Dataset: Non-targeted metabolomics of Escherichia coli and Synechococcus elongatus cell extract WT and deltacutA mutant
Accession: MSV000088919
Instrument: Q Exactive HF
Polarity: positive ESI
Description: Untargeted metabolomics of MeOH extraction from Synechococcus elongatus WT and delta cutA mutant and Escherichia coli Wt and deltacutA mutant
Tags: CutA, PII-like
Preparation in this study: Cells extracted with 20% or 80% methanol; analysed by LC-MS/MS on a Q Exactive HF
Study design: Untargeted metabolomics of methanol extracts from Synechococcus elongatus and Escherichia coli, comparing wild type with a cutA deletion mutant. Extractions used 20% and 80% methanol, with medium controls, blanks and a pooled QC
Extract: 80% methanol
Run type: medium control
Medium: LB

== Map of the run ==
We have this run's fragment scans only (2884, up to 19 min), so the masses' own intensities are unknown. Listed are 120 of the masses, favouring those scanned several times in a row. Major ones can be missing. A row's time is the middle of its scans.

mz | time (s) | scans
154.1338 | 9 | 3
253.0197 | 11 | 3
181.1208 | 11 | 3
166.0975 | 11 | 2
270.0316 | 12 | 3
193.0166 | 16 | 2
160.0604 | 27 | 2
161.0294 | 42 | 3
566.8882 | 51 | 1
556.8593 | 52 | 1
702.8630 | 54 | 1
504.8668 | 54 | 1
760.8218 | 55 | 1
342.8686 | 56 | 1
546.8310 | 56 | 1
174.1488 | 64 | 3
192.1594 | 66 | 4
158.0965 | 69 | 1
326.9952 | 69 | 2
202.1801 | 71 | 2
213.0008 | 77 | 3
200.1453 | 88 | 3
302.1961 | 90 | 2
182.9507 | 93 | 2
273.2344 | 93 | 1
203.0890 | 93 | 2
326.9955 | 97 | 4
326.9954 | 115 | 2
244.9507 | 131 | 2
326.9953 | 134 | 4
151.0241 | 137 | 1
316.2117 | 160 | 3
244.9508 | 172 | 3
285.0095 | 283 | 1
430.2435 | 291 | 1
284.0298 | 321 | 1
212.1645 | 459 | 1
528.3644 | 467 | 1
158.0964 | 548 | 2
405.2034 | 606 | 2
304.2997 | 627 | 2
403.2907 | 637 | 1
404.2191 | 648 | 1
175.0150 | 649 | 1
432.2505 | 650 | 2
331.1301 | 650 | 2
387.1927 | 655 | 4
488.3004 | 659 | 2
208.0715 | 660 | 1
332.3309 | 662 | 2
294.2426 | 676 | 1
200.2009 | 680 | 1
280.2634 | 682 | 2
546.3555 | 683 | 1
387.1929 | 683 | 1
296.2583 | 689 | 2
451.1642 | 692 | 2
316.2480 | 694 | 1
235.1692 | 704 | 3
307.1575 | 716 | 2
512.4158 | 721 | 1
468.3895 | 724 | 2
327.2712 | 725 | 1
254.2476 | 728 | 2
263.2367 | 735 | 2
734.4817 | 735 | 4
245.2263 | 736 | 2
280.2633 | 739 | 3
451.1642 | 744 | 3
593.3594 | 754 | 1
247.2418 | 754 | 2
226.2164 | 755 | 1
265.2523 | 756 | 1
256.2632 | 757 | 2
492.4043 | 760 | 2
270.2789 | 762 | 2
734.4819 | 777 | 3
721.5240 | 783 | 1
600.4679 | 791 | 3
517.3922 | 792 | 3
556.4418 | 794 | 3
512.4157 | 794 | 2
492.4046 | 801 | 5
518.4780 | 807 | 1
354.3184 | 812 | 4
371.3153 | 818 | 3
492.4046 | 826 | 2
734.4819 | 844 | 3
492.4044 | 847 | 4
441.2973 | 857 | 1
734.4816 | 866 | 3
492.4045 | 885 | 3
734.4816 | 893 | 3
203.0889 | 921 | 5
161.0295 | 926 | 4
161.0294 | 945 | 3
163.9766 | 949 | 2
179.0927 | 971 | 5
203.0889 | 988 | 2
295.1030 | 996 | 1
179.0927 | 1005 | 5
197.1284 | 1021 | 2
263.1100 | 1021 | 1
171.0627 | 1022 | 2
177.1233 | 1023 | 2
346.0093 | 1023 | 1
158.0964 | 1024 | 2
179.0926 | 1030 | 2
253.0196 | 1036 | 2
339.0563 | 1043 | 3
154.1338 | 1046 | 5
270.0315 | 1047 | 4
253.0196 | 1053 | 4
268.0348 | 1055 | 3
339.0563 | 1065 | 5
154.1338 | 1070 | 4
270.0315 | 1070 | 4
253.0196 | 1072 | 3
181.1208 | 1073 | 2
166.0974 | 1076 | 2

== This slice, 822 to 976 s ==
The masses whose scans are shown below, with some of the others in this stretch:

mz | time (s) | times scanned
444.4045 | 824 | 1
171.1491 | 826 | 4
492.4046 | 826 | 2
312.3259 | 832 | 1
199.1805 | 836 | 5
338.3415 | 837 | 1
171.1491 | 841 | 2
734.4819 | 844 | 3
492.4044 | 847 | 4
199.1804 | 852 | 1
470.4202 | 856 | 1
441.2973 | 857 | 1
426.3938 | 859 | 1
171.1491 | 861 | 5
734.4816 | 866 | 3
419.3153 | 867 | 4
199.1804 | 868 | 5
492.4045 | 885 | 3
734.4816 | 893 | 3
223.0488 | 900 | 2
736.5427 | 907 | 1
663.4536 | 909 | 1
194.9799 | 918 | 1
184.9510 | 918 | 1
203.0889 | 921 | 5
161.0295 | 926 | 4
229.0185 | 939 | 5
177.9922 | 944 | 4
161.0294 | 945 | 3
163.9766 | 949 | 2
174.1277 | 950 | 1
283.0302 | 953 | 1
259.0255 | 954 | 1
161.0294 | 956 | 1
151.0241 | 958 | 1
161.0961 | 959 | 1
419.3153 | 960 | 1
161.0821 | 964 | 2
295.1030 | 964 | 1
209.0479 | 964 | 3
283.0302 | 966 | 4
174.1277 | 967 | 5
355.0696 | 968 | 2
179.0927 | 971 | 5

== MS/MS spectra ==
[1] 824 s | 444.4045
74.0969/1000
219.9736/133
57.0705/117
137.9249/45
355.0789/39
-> The ion is C26H54NO4+. Likely class: Glycerolipids.
Annotated peaks: m/z 57.0705 C4H9+; m/z 74.0969 C4H12N+
Possible structures for C26H53NO4 [M+H]+ (probability): 20% (1-hydroxy-3-octadecoxypropan-2-yl) N-butylcarbamate, CCCCCCCCCCCCCCCCCCOCC(CO)OC(=O)NCCCC; 80% something else

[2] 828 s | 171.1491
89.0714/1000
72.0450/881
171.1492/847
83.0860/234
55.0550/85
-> C9H19N2O+; most likely C9H18N2O as [M+H]+. No structure assigned.
Annotated peaks: m/z 55.0550 C4H7+; m/z 72.0450 C3H6NO+; m/z 83.0860 C6H11+; m/z 89.0714 C3H9N2O+; m/z 171.1492 C9H19N2O+ (precursor)
Possible structures for C9H18N2O [M+H]+ (probability): 28% 3-Cyclohexyl-1,1-dimethylurea, CN(C)C(=O)NC1CCCCC1; 72% something else

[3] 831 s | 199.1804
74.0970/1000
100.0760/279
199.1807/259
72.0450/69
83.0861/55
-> C11H23N2O+; most likely C11H22N2O as [M+H]+. No structure assigned. Likely class: Organic carbonic acids and derivatives.
Annotated peaks: m/z 72.0450 C3H6NO+; m/z 74.0970 C4H12N+; m/z 83.0861 C6H11+; m/z 100.0760 C5H10NO+; m/z 199.1807 C11H23N2O+ (precursor)
Possible structures for C11H22N2O [M+H]+ (probability): 20% 3-cyclohexyl-1,1-diethylurea, CCN(CC)C(=O)NC1CCCCC1; 80% something else

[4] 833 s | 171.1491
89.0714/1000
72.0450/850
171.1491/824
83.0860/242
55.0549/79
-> C9H19N2O+; most likely C9H18N2O as [M+H]+. No structure assigned.
Annotated peaks: m/z 55.0549 C4H7+; m/z 72.0450 C3H6NO+; m/z 83.0860 C6H11+; m/z 89.0714 C3H9N2O+; m/z 171.1491 C9H19N2O+ (precursor)
Possible structures for C9H18N2O [M+H]+ (probability): 28% 3-Cyclohexyl-1,1-dimethylurea, CN(C)C(=O)NC1CCCCC1; 72% something else

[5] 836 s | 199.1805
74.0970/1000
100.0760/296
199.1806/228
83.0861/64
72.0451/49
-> C11H23N2O+; most likely C11H22N2O as [M+H]+. No structure assigned. Likely class: Organic carbonic acids and derivatives.
Annotated peaks: m/z 72.0451 C3H6NO+; m/z 74.0970 C4H12N+; m/z 83.0861 C6H11+; m/z 100.0760 C5H10NO+; m/z 199.1806 C11H23N2O+ (precursor)
Possible structures for C11H22N2O [M+H]+ (probability): 20% 3-cyclohexyl-1,1-diethylurea, CCN(CC)C(=O)NC1CCCCC1; 80% something else

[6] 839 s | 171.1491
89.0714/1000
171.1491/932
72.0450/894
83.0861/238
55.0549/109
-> C9H19N2O+; most likely C9H18N2O as [M+H]+. No structure assigned.
Annotated peaks: m/z 55.0549 C4H7+; m/z 72.0450 C3H6NO+; m/z 83.0861 C6H11+; m/z 89.0714 C3H9N2O+; m/z 171.1491 C9H19N2O+ (precursor)
Possible structures for C9H18N2O [M+H]+ (probability): 28% 3-Cyclohexyl-1,1-dimethylurea, CN(C)C(=O)NC1CCCCC1; 72% something else

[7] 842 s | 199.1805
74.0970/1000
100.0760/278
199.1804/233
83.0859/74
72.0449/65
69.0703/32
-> C11H23N2O+; most likely C11H22N2O as [M+H]+. No structure assigned. Likely class: Organic carbonic acids and derivatives.
Annotated peaks: m/z 72.0449 C3H6NO+; m/z 74.0970 C4H12N+; m/z 83.0859 C6H11+; m/z 100.0760 C5H10NO+; m/z 199.1804 C11H23N2O+ (precursor)
Possible structures for C11H22N2O [M+H]+ (probability): 20% 3-cyclohexyl-1,1-diethylurea, CCN(CC)C(=O)NC1CCCCC1; 80% something else

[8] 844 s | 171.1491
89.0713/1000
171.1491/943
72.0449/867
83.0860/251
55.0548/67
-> C9H19N2O+; most likely C9H18N2O as [M+H]+. No structure assigned.
Annotated peaks: m/z 55.0548 C4H7+; m/z 72.0449 C3H6NO+; m/z 83.0860 C6H11+; m/z 89.0713 C3H9N2O+; m/z 171.1491 C9H19N2O+ (precursor)
Possible structures for C9H18N2O [M+H]+ (probability): 28% 3-Cyclohexyl-1,1-dimethylurea, CN(C)C(=O)NC1CCCCC1; 72% something else

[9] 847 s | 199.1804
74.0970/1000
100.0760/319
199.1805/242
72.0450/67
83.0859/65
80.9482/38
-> C11H23N2O+; most likely C11H22N2O as [M+H]+. No structure assigned. Likely class: Organic carbonic acids and derivatives.
Annotated peaks: m/z 72.0450 C3H6NO+; m/z 74.0970 C4H12N+; m/z 83.0859 C6H11+; m/z 100.0760 C5H10NO+; m/z 199.1805 C11H23N2O+ (precursor)
Possible structures for C11H22N2O [M+H]+ (probability): 20% 3-cyclohexyl-1,1-diethylurea, CCN(CC)C(=O)NC1CCCCC1; 80% something else

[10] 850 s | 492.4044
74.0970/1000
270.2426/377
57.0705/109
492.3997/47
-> Best formula C30H53NO4 as [M+H]+; not identified further.
Annotated peaks: m/z 57.0705 C4H9+; m/z 74.0970 C4H12N+; m/z 270.2426 C16H32NO2+

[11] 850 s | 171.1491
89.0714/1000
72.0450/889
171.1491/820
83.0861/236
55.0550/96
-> C9H19N2O+; most likely C9H18N2O as [M+H]+. No structure assigned.
Annotated peaks: m/z 55.0550 C4H7+; m/z 72.0450 C3H6NO+; m/z 83.0861 C6H11+; m/z 89.0714 C3H9N2O+; m/z 171.1491 C9H19N2O+ (precursor)
Possible structures for C9H18N2O [M+H]+ (probability): 28% 3-Cyclohexyl-1,1-dimethylurea, CN(C)C(=O)NC1CCCCC1; 72% something else

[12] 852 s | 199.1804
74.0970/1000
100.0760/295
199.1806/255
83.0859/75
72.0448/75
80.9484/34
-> C11H23N2O+; most likely C11H22N2O as [M+H]+. No structure assigned. Likely class: Organic carbonic acids and derivatives.
Annotated peaks: m/z 72.0448 C3H6NO+; m/z 74.0970 C4H12N+; m/z 83.0859 C6H11+; m/z 100.0760 C5H10NO+; m/z 199.1806 C11H23N2O+ (precursor)
Possible structures for C11H22N2O [M+H]+ (probability): 20% 3-cyclohexyl-1,1-diethylurea, CCN(CC)C(=O)NC1CCCCC1; 80% something else

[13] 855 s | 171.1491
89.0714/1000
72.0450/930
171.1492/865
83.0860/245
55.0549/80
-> C9H19N2O+; most likely C9H18N2O as [M+H]+. No structure assigned.
Annotated peaks: m/z 55.0549 C4H7+; m/z 72.0450 C3H6NO+; m/z 83.0860 C6H11+; m/z 89.0714 C3H9N2O+; m/z 171.1492 C9H19N2O+ (precursor)
Possible structures for C9H18N2O [M+H]+ (probability): 28% 3-Cyclohexyl-1,1-dimethylurea, CN(C)C(=O)NC1CCCCC1; 72% something else

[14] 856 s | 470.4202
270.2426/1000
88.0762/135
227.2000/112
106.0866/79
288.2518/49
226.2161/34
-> C28H56NO4+; most likely C28H55NO4 as [M+H]+. No structure assigned.
Annotated peaks: m/z 88.0762 C4H10NO+; m/z 106.0866 C4H12NO2+; m/z 227.2000 C14H27O2+; m/z 270.2426 C16H32NO2+
Possible structures for C28H55NO4 [M+H]+ (probability): 43% 2-[dodecanoyl(2-hydroxyethyl)amino]ethyl dodecanoate, CCCCCCCCCCCC(=O)OCCN(CCO)C(=O)CCCCCCCCCCC; 8% 2-(2-dodecanoyloxyethylamino)ethyl dodecanoate, CCCCCCCCCCCC(=O)OCCNCCOC(=O)CCCCCCCCCCC; 49% something else

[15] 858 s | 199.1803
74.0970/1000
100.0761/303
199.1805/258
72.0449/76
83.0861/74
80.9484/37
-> C11H23N2O+; most likely C11H22N2O as [M+H]+. No structure assigned. Likely class: Organic carbonic acids and derivatives.
Annotated peaks: m/z 72.0449 C3H6NO+; m/z 74.0970 C4H12N+; m/z 83.0861 C6H11+; m/z 100.0761 C5H10NO+; m/z 199.1805 C11H23N2O+ (precursor)
Possible structures for C11H22N2O [M+H]+ (probability): 20% 3-cyclohexyl-1,1-diethylurea, CCN(CC)C(=O)NC1CCCCC1; 80% something else

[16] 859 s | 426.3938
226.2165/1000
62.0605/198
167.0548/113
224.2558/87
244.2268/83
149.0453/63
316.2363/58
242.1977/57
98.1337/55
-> The ion is C26H52NO3+.
Annotated peaks: m/z 62.0605 C2H8NO+; m/z 226.2165 C14H28NO+; m/z 244.2268 C14H30NO2+

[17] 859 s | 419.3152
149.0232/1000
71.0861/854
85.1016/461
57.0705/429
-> Ion C26H43O4+; neutral C26H42O4, RDBE 6; structure open.
Annotated peaks: m/z 57.0705 C4H9+; m/z 71.0861 C5H11+; m/z 85.1016 C6H13+; m/z 149.0232 C8H5O3+

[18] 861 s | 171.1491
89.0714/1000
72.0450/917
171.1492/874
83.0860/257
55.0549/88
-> C9H19N2O+; most likely C9H18N2O as [M+H]+. No structure assigned.
Annotated peaks: m/z 55.0549 C4H7+; m/z 72.0450 C3H6NO+; m/z 83.0860 C6H11+; m/z 89.0714 C3H9N2O+; m/z 171.1492 C9H19N2O+ (precursor)
Possible structures for C9H18N2O [M+H]+ (probability): 28% 3-Cyclohexyl-1,1-dimethylurea, CN(C)C(=O)NC1CCCCC1; 72% something else

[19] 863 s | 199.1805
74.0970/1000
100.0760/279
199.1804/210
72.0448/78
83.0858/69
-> C11H23N2O+; most likely C11H22N2O as [M+H]+. No structure assigned. Likely class: Organic carbonic acids and derivatives.
Annotated peaks: m/z 72.0448 C3H6NO+; m/z 74.0970 C4H12N+; m/z 83.0858 C6H11+; m/z 100.0760 C5H10NO+; m/z 199.1804 C11H23N2O+ (precursor)
Possible structures for C11H22N2O [M+H]+ (probability): 20% 3-cyclohexyl-1,1-diethylurea, CCN(CC)C(=O)NC1CCCCC1; 80% something else

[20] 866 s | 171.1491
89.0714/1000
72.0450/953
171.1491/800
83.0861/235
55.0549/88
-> C9H19N2O+; most likely C9H18N2O as [M+H]+. No structure assigned.
Annotated peaks: m/z 55.0549 C4H7+; m/z 72.0450 C3H6NO+; m/z 83.0861 C6H11+; m/z 89.0714 C3H9N2O+; m/z 171.1491 C9H19N2O+ (precursor)
Possible structures for C9H18N2O [M+H]+ (probability): 28% 3-Cyclohexyl-1,1-dimethylurea, CN(C)C(=O)NC1CCCCC1; 72% something else

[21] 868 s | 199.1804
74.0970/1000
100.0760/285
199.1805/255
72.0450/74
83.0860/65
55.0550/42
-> C11H23N2O+; most likely C11H22N2O as [M+H]+. No structure assigned. Likely class: Organic carbonic acids and derivatives.
Annotated peaks: m/z 55.0550 C4H7+; m/z 72.0450 C3H6NO+; m/z 74.0970 C4H12N+; m/z 83.0860 C6H11+; m/z 100.0760 C5H10NO+; m/z 199.1805 C11H23N2O+ (precursor)
Possible structures for C11H22N2O [M+H]+ (probability): 20% 3-cyclohexyl-1,1-diethylurea, CCN(CC)C(=O)NC1CCCCC1; 80% something else

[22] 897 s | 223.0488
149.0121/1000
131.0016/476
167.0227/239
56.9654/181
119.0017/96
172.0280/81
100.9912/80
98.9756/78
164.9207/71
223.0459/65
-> Probably not a sample metabolite as such: calcium adduct ion, CaC6H15O6+.

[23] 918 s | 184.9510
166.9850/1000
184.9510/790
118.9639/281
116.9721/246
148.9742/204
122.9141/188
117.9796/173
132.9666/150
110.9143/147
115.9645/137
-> Likely inorganic or metal-containing ion.

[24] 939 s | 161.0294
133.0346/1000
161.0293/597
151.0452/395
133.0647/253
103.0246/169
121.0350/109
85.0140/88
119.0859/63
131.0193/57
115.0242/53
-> Mass differences fit CO to 133.0346.

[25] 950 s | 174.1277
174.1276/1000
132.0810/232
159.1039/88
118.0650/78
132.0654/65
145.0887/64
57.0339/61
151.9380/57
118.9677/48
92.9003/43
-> [M+H]+ of C12H15N, probably 2,2,4-Trimethyl-1,2-dihydroquinoline, CC1=CC(C)(C)Nc2ccccc21.
Annotated peaks: m/z 118.0650 C8H8N+; m/z 132.0810 C9H10N+; m/z 145.0887 C10H11N+•; m/z 159.1039 C11H13N+•; m/z 174.1276 C12H16N+ (precursor)
Possible structures for C12H15N [M+H]+ (probability): 80% 2,2,4-Trimethyl-1,2-dihydroquinoline, CC1=CC(C)(C)Nc2ccccc21; 20% something else

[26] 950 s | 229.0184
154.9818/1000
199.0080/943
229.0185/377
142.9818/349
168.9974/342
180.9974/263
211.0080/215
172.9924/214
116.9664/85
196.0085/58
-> Mass differences fit H2O to 211.0080, CH2O to 199.0080, C2H4O2 to 168.9974.

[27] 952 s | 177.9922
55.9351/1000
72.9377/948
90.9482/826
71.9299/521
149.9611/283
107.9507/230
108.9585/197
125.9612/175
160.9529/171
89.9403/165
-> Likely inorganic or metal-containing ion.

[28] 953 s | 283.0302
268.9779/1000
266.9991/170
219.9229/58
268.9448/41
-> Likely inorganic or metal-containing ion.

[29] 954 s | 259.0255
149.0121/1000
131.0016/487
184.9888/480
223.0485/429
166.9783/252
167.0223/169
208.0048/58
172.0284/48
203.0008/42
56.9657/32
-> Likely metal adduct ion.

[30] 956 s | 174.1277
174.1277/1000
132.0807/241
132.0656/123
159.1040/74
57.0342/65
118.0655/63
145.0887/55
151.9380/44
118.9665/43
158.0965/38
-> [M+H]+ of C12H15N, probably 2,2,4-Trimethyl-1,2-dihydroquinoline, CC1=CC(C)(C)Nc2ccccc21.
Annotated peaks: m/z 118.0655 C8H8N+; m/z 132.0807 C9H10N+; m/z 145.0887 C10H11N+•; m/z 158.0965 C11H12N+; m/z 159.1040 C11H13N+•; m/z 174.1277 C12H16N+ (precursor)
Possible structures for C12H15N [M+H]+ (probability): 80% 2,2,4-Trimethyl-1,2-dihydroquinoline, CC1=CC(C)(C)Nc2ccccc21; 20% something else

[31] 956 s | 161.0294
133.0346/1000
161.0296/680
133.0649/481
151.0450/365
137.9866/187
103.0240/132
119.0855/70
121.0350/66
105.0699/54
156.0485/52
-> Mass differences fit CO to 133.0346.

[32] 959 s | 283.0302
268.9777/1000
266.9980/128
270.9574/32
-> Likely inorganic or metal-containing ion.

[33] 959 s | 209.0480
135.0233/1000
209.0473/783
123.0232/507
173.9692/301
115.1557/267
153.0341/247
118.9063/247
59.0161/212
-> Probably not a sample metabolite as such: calcium adduct ion, CaC9H13O3+. A better scan would help confirm this.

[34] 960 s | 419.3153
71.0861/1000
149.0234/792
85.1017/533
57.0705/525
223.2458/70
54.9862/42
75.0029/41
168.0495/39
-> Ranked ion formulas (unconfirmed): C26H43O4+ 0.82. If right, neutral C26H42O4, [M+H]+. Assuming C26H43O4+: assigned ions: 149.0234 C8H5O3+, 85.1017 C6H13+, 71.0861 C5H11+, 57.0705 C4H9+. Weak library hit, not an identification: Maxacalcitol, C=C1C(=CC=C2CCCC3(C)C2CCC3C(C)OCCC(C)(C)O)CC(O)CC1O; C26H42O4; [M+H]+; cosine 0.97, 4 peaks.

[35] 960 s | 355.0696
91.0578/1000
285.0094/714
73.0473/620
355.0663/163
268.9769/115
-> Likely siloxane background ion.

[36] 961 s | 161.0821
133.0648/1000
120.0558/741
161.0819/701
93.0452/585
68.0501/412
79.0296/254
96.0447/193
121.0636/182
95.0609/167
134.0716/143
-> The ion is C8H9N4+.
Annotated peaks: m/z 68.0501 C4H6N+; m/z 79.0296 C4H3N2+; m/z 93.0452 C5H5N2+; m/z 95.0609 C5H7N2+; m/z 120.0558 C6H6N3+; m/z 121.0636 C6H7N3+•; m/z 134.0716 C7H8N3+; m/z 161.0819 C8H9N4+ (precursor)

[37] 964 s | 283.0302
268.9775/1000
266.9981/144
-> Likely inorganic or metal-containing ion.

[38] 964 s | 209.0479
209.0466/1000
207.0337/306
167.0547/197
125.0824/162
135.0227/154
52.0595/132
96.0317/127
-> Likely siloxane background ion. A better scan would help confirm this.

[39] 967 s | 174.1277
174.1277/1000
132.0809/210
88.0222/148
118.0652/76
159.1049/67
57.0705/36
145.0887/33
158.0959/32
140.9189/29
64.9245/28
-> [M+H]+ of C12H15N, probably 2,2,4-Trimethyl-1,2-dihydroquinoline, CC1=CC(C)(C)Nc2ccccc21.
Annotated peaks: m/z 57.0705 C4H9+; m/z 118.0652 C8H8N+; m/z 132.0809 C9H10N+; m/z 145.0887 C10H11N+•; m/z 158.0959 C11H12N+; m/z 159.1049 C11H13N+•; m/z 174.1277 C12H16N+ (precursor)
Possible structures for C12H15N [M+H]+ (probability): 81% 2,2,4-Trimethyl-1,2-dihydroquinoline, CC1=CC(C)(C)Nc2ccccc21; 19% something else

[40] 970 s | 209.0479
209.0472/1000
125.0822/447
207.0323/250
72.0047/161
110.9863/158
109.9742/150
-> Likely siloxane background ion. A better scan would help confirm this.

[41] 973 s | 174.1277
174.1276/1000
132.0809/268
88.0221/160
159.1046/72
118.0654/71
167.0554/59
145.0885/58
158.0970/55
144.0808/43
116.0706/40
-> [M+H]+ of C12H15N, probably 2,2,4-Trimethyl-1,2-dihydroquinoline, CC1=CC(C)(C)Nc2ccccc21.
Annotated peaks: m/z 118.0654 C8H8N+; m/z 132.0809 C9H10N+; m/z 144.0808 C10H10N+; m/z 145.0885 C10H11N+•; m/z 158.0970 C11H12N+; m/z 159.1046 C11H13N+•; m/z 174.1276 C12H16N+ (precursor)
Possible structures for C12H15N [M+H]+ (probability): 83% 2,2,4-Trimethyl-1,2-dihydroquinoline, CC1=CC(C)(C)Nc2ccccc21; 17% something else

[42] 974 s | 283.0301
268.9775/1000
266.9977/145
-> Likely inorganic or metal-containing ion.

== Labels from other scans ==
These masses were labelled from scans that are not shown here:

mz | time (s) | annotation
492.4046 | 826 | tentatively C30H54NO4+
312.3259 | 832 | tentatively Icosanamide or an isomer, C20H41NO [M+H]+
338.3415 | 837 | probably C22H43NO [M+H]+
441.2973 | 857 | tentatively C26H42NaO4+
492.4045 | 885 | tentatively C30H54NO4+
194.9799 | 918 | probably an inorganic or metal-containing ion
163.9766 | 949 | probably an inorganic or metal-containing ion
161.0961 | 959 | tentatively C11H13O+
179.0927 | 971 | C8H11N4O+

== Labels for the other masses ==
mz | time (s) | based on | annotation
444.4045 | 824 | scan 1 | C26H54NO4+
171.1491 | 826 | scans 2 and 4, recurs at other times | probably C9H18N2O [M+H]+ (perhaps background, or a peak's tail)
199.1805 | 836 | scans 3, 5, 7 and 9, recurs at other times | probably C11H22N2O [M+H]+ (perhaps background, or a peak's tail)
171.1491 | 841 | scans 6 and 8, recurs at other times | probably C9H18N2O [M+H]+ (perhaps background, or a peak's tail)
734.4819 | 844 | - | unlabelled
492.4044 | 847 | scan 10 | probably C30H53NO4 [M+H]+
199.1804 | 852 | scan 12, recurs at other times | probably C11H22N2O [M+H]+ (perhaps background, or a peak's tail)
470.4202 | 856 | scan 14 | probably C28H55NO4 [M+H]+
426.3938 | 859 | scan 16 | C26H52NO3+
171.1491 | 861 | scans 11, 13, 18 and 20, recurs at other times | probably C9H18N2O [M+H]+ (perhaps background, or a peak's tail)
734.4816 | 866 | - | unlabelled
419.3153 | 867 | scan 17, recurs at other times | C26H43O4+ (perhaps background, or a peak's tail)
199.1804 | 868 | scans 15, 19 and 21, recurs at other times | probably C11H22N2O [M+H]+ (perhaps background, or a peak's tail)
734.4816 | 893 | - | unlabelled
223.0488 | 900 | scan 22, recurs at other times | probably a calcium adduct ion (perhaps background, or a peak's tail)
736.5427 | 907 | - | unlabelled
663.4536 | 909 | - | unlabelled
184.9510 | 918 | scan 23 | probably an inorganic or metal-containing ion
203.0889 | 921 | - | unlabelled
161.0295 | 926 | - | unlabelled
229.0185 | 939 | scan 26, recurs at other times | unlabelled (perhaps background, or a peak's tail)
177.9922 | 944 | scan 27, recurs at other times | probably an inorganic or metal-containing ion (perhaps background, or a peak's tail)
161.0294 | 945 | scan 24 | unlabelled
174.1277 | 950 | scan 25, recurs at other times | likely 2,2,4-Trimethyl-1,2-dihydroquinoline, C12H15N [M+H]+, usually a lab contaminant (perhaps background, or a peak's tail)
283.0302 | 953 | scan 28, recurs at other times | probably an inorganic or metal-containing ion (perhaps background, or a peak's tail)
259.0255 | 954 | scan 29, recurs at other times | probably a metal adduct ion (perhaps background, or a peak's tail)
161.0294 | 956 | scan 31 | unlabelled
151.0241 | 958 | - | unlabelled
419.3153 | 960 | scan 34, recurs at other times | unlabelled (perhaps background, or a peak's tail)
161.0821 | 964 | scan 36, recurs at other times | C8H9N4+ (perhaps background, or a peak's tail)
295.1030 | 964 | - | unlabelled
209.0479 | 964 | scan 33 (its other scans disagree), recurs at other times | probably a calcium adduct ion (perhaps background, or a peak's tail)
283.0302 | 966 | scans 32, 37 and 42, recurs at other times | probably an inorganic or metal-containing ion (perhaps background, or a peak's tail)
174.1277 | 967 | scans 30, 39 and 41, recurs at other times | likely 2,2,4-Trimethyl-1,2-dihydroquinoline, C12H15N [M+H]+, usually a lab contaminant (perhaps background, or a peak's tail)
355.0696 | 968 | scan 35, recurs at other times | probably a siloxane background ion (perhaps background, or a peak's tail)